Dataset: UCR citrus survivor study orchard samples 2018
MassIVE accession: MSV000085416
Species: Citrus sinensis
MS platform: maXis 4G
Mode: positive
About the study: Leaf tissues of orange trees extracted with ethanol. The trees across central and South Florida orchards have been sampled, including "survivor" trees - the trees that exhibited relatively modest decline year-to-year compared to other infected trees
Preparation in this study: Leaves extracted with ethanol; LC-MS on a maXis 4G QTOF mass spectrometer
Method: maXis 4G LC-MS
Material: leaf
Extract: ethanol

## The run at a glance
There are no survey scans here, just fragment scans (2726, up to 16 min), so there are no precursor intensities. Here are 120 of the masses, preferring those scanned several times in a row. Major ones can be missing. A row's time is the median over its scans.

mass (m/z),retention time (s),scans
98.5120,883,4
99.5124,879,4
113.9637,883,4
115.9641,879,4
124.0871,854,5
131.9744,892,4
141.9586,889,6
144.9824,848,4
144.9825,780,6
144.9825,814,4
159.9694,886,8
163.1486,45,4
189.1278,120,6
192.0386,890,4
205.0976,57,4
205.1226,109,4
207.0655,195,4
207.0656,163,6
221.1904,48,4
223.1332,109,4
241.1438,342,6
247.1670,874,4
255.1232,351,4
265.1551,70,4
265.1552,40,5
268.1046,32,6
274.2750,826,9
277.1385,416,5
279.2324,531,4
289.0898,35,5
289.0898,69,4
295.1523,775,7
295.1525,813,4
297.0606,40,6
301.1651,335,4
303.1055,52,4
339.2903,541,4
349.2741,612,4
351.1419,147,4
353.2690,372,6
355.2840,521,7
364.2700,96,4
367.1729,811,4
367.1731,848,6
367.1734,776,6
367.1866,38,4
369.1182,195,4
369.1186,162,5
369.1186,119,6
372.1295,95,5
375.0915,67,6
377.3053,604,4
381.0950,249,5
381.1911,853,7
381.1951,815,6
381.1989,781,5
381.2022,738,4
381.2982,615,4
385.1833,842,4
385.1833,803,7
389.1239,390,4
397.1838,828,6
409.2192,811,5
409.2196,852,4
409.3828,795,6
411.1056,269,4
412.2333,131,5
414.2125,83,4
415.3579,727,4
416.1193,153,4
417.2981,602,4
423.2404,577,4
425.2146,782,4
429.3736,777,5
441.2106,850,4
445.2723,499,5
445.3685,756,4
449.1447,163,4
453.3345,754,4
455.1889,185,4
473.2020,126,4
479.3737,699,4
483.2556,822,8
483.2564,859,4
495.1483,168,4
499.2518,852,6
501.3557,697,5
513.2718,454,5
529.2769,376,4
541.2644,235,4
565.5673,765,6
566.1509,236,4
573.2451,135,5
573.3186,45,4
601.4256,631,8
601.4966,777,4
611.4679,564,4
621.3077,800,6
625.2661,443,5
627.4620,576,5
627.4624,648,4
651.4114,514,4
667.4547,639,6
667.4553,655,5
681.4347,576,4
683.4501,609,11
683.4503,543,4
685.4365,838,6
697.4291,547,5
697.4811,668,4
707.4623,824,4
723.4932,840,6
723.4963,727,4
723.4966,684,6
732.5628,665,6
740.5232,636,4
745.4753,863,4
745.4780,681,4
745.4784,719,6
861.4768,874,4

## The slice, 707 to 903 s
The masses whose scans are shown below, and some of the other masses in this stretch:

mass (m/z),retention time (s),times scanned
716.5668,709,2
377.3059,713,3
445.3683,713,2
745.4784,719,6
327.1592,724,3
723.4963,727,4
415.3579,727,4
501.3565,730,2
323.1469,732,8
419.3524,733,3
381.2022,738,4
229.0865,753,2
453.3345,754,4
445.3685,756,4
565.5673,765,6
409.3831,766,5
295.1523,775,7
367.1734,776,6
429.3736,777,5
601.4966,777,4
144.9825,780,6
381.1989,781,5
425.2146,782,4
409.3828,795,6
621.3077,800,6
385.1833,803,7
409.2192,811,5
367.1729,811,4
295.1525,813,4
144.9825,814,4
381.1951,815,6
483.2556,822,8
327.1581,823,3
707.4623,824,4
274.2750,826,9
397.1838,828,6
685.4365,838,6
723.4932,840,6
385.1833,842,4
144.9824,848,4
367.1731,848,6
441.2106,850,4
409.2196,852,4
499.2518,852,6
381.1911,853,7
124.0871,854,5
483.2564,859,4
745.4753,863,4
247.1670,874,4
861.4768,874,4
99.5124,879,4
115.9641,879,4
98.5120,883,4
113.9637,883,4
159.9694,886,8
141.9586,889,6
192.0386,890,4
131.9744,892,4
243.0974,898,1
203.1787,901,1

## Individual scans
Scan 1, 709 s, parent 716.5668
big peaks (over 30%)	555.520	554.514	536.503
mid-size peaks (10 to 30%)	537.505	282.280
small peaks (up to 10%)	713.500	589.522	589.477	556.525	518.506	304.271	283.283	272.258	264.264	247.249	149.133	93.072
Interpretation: [M+H-H2O]+ of HexCer 34:0;O4, C40H79NO10.
Annotated peaks: 589.522 C38H69O4+; 554.514 C34H68NO4+; 536.503 C34H66NO3+; 282.280 C18H36NO+; 272.258 C16H34NO2+; 149.133 C11H17+

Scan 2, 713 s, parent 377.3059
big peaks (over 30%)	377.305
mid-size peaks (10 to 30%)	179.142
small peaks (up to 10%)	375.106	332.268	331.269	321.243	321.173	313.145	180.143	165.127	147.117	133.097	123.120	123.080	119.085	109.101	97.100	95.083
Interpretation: The ion is C24H41O3+.
Annotated peaks: 377.305 C24H41O3+ precursor; 321.243 C20H33O3+; 179.142 C12H19O+; 147.117 C11H15+; 123.080 C8H11O+; 119.085 C9H11+; 109.101 C8H13+

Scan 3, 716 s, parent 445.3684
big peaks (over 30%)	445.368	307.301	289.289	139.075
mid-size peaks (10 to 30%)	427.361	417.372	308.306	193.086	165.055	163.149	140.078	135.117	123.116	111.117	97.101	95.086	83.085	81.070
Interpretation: The ion is C29H49O3+.
Annotated peaks: 445.368 C29H49O3+ precursor; 417.372 C28H49O2+; 307.301 C21H39O+; 289.289 C21H37+; 193.086 C11H13O3+; 165.055 C9H9O3+; 163.149 C12H19+; 139.075 C8H11O2+; 135.117 C10H15+; 123.116 C9H15+; 111.117 C8H15+; 97.101 C7H13+; 95.086 C7H11+; 83.085 C6H11+; 81.070 C6H9+

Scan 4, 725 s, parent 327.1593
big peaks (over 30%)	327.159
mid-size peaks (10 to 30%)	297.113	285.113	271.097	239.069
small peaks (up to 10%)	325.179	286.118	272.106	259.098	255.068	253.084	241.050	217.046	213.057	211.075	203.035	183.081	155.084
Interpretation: Ion C20H23O4+, likely [M+H]+ of C20H22O4; structure open.
Annotated peaks: 327.159 C20H23O4+ precursor; 297.113 C18H17O4+; 285.113 C17H17O4+; 271.097 C16H15O4+; 241.050 C14H9O4+; 211.075 C14H11O2+; 203.035 C11H7O4+; 183.081 C13H11O+
Candidates for C20H22O4 [M+H]+, with the chance of each: Dentatin, C=CC(C)(C)c1c2c(c(OC)c3ccc(=O)oc13)C=CC(C)(C)O2 (0.29); C=CC(C)(C)c1c(OC)c2c(c3ccc(=O)oc13)OC(C)(C)C=C2 (0.17); other (0.54)

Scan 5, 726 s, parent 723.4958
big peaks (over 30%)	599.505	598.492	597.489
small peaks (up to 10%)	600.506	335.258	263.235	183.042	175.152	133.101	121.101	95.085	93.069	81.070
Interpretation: Ion C41H72O8P+, likely [M+H]+ of C41H71O8P; structure open.
Annotated peaks: 599.505 C39H67O4+; 597.489 C39H65O4+; 335.258 C21H35O3+; 183.042 C5H12O5P+; 133.101 C10H13+; 121.101 C9H13+; 95.085 C7H11+; 93.069 C7H9+; 81.070 C6H9+
Candidates for C41H71O8P [M+H]+, with the chance of each: CCC=CCC=CCC=CCCCCCCCC(=O)OC(COC(=O)CCCCCCCC=CCC=CCCCCC)COP(=O)(O)OCC (0.47); other (0.53)

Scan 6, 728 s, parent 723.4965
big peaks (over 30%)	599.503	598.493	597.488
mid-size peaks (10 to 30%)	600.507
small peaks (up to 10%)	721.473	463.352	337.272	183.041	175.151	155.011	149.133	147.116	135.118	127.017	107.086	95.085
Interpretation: Ion C41H72O8P+, likely [M+H]+ of C41H71O8P; structure open. A better scan would help confirm this.
Annotated peaks: 599.503 C39H67O4+; 183.041 C5H12O5P+; 155.011 C3H8O5P+; 149.133 C11H17+; 135.118 C10H15+; 107.086 C8H11+
Candidates for C41H71O8P [M+H]+, with the chance of each: CCC=CCC=CCC=CCCCCCCCC(=O)OC(COC(=O)CCCCCCCC=CCC=CCCCCC)COP(=O)(O)OCC (0.26); other (0.74)

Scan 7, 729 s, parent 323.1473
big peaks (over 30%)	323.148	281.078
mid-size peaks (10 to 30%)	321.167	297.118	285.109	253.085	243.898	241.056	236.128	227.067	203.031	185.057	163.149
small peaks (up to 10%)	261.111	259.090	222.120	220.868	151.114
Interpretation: Best ion formula, uncertain: C15H24NaO6+. The call may need more than this one scan.

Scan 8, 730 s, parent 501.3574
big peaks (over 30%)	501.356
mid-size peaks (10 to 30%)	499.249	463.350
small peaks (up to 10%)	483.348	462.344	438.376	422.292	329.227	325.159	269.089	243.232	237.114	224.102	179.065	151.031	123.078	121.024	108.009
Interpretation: Best ion formula, uncertain: C31H49O5+.

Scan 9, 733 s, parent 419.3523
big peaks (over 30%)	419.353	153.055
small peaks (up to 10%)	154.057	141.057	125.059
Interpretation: Ion C27H47O3+, likely [M+H]+ of C27H46O3; structure open.
Annotated peaks: 419.353 C27H47O3+ precursor; 153.055 C8H9O3+; 125.059 C7H9O2+
Candidates for C27H46O3 [M+H]+, with the chance of each: CCCCCCCCCCCCCCCCCCCCC1=CC(=O)C=C(OC)C1=O (in silico) (0.08); COc1c(O)cc(O)cc1CCC(C)CCCC(C)CCCC(C)CCC=C(C)C (0.04); other (0.88)

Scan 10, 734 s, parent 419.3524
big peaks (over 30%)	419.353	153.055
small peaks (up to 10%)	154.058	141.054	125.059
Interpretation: Ion C27H47O3+, likely [M+H]+ of C27H46O3; structure open.
Annotated peaks: 419.353 C27H47O3+ precursor; 153.055 C8H9O3+; 141.054 C7H9O3+; 125.059 C7H9O2+
Candidates for C27H46O3 [M+H]+, with the chance of each: CCCCCCCCCCCCCCCCCCCCC1=CC(=O)C=C(OC)C1=O (in silico) (0.08); COc1c(O)cc(O)cc1CCC(C)CCCC(C)CCCC(C)CCC=C(C)C (0.04); other (0.88)

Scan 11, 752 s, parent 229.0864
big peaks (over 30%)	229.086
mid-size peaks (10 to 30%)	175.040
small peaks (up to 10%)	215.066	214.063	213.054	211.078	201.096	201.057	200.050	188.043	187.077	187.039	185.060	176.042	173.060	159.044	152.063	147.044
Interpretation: Ion C14H13O3+, likely [M+H]+ of C14H12O3; structure open.
Annotated peaks: 229.086 C14H13O3+ precursor; 214.063 C13H10O3+•; 187.039 C11H7O3+; 185.060 C12H9O2+; 175.040 C10H7O3+; 173.060 C11H9O2+; 159.044 C10H7O2+; 147.044 C9H7O2+
Candidates for C14H12O3 [M+H]+, with the chance of each: Seselin, CC1(C)C=Cc2c(ccc3ccc(=O)oc23)O1 (0.19); Xanthyletin, CC1(C)C=Cc2cc3ccc(=O)oc3cc2O1 (0.11); other (0.70)

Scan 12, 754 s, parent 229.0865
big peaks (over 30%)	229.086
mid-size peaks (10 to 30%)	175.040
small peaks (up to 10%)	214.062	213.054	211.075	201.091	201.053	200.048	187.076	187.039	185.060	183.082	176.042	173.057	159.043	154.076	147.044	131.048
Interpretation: Ion C14H13O3+, likely [M+H]+ of C14H12O3; structure open.
Annotated peaks: 229.086 C14H13O3+ precursor; 214.062 C13H10O3+•; 213.054 C13H9O3+; 211.075 C14H11O2+; 201.091 C13H13O2+; 200.048 C12H8O3+•; 187.076 C12H11O2+; 187.039 C11H7O3+; 185.060 C12H9O2+; 175.040 C10H7O3+; 147.044 C9H7O2+
Candidates for C14H12O3 [M+H]+, with the chance of each: Seselin, CC1(C)C=Cc2c(ccc3ccc(=O)oc23)O1 (0.19); Xanthyletin, CC1(C)C=Cc2cc3ccc(=O)oc3cc2O1 (0.11); other (0.70)

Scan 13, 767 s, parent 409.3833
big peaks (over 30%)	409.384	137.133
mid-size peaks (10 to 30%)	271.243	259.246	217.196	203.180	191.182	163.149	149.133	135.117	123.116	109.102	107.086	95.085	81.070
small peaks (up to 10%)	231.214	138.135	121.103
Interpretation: The ion is C30H49+.
Annotated peaks: 409.384 C30H49+ precursor; 271.243 C20H31+; 203.180 C15H23+; 163.149 C12H19+; 149.133 C11H17+; 137.133 C10H17+; 135.117 C10H15+; 123.116 C9H15+; 109.102 C8H13+; 107.086 C8H11+; 95.085 C7H11+; 81.070 C6H9+

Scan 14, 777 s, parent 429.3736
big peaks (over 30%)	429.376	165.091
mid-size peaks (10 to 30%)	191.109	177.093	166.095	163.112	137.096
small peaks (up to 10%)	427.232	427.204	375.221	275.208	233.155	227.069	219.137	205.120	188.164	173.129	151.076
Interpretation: The ion is C29H49O2+.
Annotated peaks: 429.376 C29H49O2+ precursor; 165.091 C10H13O2+; 163.112 C11H15O+; 151.076 C9H11O2+; 137.096 C9H13O+

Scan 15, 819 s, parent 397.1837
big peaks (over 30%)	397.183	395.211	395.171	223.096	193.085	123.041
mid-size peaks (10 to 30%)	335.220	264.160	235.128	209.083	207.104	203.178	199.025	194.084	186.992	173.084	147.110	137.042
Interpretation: Best ion formula, uncertain: C18H30NaO8+. A better scan would help confirm this.

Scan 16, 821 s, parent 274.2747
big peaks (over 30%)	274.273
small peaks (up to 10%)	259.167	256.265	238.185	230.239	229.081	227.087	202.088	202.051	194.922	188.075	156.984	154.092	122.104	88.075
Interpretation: Best ion formula, uncertain: C16H36NO2+.

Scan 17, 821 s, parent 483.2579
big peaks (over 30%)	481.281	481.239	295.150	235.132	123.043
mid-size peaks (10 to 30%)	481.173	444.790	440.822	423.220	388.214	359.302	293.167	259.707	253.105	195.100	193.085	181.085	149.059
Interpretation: Unassigned.

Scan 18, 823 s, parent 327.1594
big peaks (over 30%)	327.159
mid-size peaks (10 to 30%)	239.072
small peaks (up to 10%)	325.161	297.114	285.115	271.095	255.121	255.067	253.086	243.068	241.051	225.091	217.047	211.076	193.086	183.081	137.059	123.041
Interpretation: Ion C20H23O4+, likely [M+H]+ of C20H22O4; structure open.

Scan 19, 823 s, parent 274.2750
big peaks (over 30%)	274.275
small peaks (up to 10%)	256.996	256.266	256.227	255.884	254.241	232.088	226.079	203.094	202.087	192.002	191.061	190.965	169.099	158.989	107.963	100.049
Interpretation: Best ion formula, uncertain: C16H36NO2+. A better scan would help confirm this.

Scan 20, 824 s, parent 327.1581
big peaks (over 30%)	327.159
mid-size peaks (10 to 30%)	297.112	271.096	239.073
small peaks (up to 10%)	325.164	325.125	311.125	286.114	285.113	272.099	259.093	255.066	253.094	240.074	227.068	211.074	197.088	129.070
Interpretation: The ion is C20H23O4+. A better scan would help confirm this.

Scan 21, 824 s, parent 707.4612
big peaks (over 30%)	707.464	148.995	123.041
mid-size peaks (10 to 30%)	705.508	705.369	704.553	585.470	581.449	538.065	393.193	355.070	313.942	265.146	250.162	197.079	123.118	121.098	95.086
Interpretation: Small ions: 121.098 C4H13N2O2+.

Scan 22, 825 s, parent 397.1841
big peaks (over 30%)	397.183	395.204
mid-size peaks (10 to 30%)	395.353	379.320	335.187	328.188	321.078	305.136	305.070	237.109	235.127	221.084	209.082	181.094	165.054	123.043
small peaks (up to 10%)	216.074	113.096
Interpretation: Best ion formula, uncertain: C18H30NaO8+. A better scan would help confirm this.

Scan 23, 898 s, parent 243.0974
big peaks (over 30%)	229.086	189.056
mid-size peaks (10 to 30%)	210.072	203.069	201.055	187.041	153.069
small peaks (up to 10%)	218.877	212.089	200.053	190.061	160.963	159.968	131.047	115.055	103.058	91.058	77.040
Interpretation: Small ions: 115.055 C9H7+.

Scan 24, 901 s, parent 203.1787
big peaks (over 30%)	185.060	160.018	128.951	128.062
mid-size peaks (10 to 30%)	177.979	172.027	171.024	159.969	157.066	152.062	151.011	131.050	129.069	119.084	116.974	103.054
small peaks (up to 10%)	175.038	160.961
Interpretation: Small ions: 103.054 C8H7+.

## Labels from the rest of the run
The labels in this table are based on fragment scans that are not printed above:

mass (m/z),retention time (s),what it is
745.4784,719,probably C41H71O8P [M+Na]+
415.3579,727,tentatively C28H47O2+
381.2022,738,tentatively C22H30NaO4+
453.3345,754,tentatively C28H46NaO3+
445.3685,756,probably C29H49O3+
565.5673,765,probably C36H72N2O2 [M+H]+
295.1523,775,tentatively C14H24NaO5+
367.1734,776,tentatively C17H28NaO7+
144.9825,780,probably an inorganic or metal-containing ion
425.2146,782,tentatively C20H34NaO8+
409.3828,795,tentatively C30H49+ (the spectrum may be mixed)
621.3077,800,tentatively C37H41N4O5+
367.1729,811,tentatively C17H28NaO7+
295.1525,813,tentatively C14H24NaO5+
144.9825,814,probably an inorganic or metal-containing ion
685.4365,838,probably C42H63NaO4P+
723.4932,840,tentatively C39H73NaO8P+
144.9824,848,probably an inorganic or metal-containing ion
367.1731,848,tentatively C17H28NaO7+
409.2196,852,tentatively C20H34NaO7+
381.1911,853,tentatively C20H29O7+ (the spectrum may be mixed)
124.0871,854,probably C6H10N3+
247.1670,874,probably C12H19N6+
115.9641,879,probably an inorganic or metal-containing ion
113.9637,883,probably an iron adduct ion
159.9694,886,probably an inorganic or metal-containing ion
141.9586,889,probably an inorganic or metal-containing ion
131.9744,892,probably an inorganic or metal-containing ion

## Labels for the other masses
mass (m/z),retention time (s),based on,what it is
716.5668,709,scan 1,"HexCer 34:0;O4, C40H79NO10 [M+H-H2O]+"
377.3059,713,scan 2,C24H41O3+
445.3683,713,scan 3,C29H49O3+
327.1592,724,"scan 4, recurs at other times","probably C20H22O4 [M+H]+ (perhaps background, or a peak's tail)"
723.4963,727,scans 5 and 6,probably C41H71O8P [M+H]+
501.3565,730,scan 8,tentatively C31H49O5+
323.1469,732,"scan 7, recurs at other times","tentatively C15H24NaO6+ (perhaps background, or a peak's tail)"
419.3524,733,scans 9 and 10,probably C27H46O3 [M+H]+
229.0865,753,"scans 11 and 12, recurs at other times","probably C14H12O3 [M+H]+ (perhaps background, or a peak's tail)"
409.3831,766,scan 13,C30H49+
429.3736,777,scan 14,C29H49O2+
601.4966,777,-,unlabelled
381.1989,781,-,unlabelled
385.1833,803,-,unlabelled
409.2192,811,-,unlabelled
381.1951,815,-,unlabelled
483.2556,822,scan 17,unlabelled
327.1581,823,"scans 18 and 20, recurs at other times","probably C20H22O4 [M+H]+ (perhaps background, or a peak's tail)"
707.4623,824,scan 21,unlabelled
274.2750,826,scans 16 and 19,tentatively C16H36NO2+
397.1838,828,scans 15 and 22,tentatively C18H30NaO8+
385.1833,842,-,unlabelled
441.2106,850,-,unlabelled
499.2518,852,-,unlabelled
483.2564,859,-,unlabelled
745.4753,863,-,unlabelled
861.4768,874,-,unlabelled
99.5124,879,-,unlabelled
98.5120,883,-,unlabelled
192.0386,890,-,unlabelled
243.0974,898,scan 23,unlabelled
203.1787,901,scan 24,unlabelled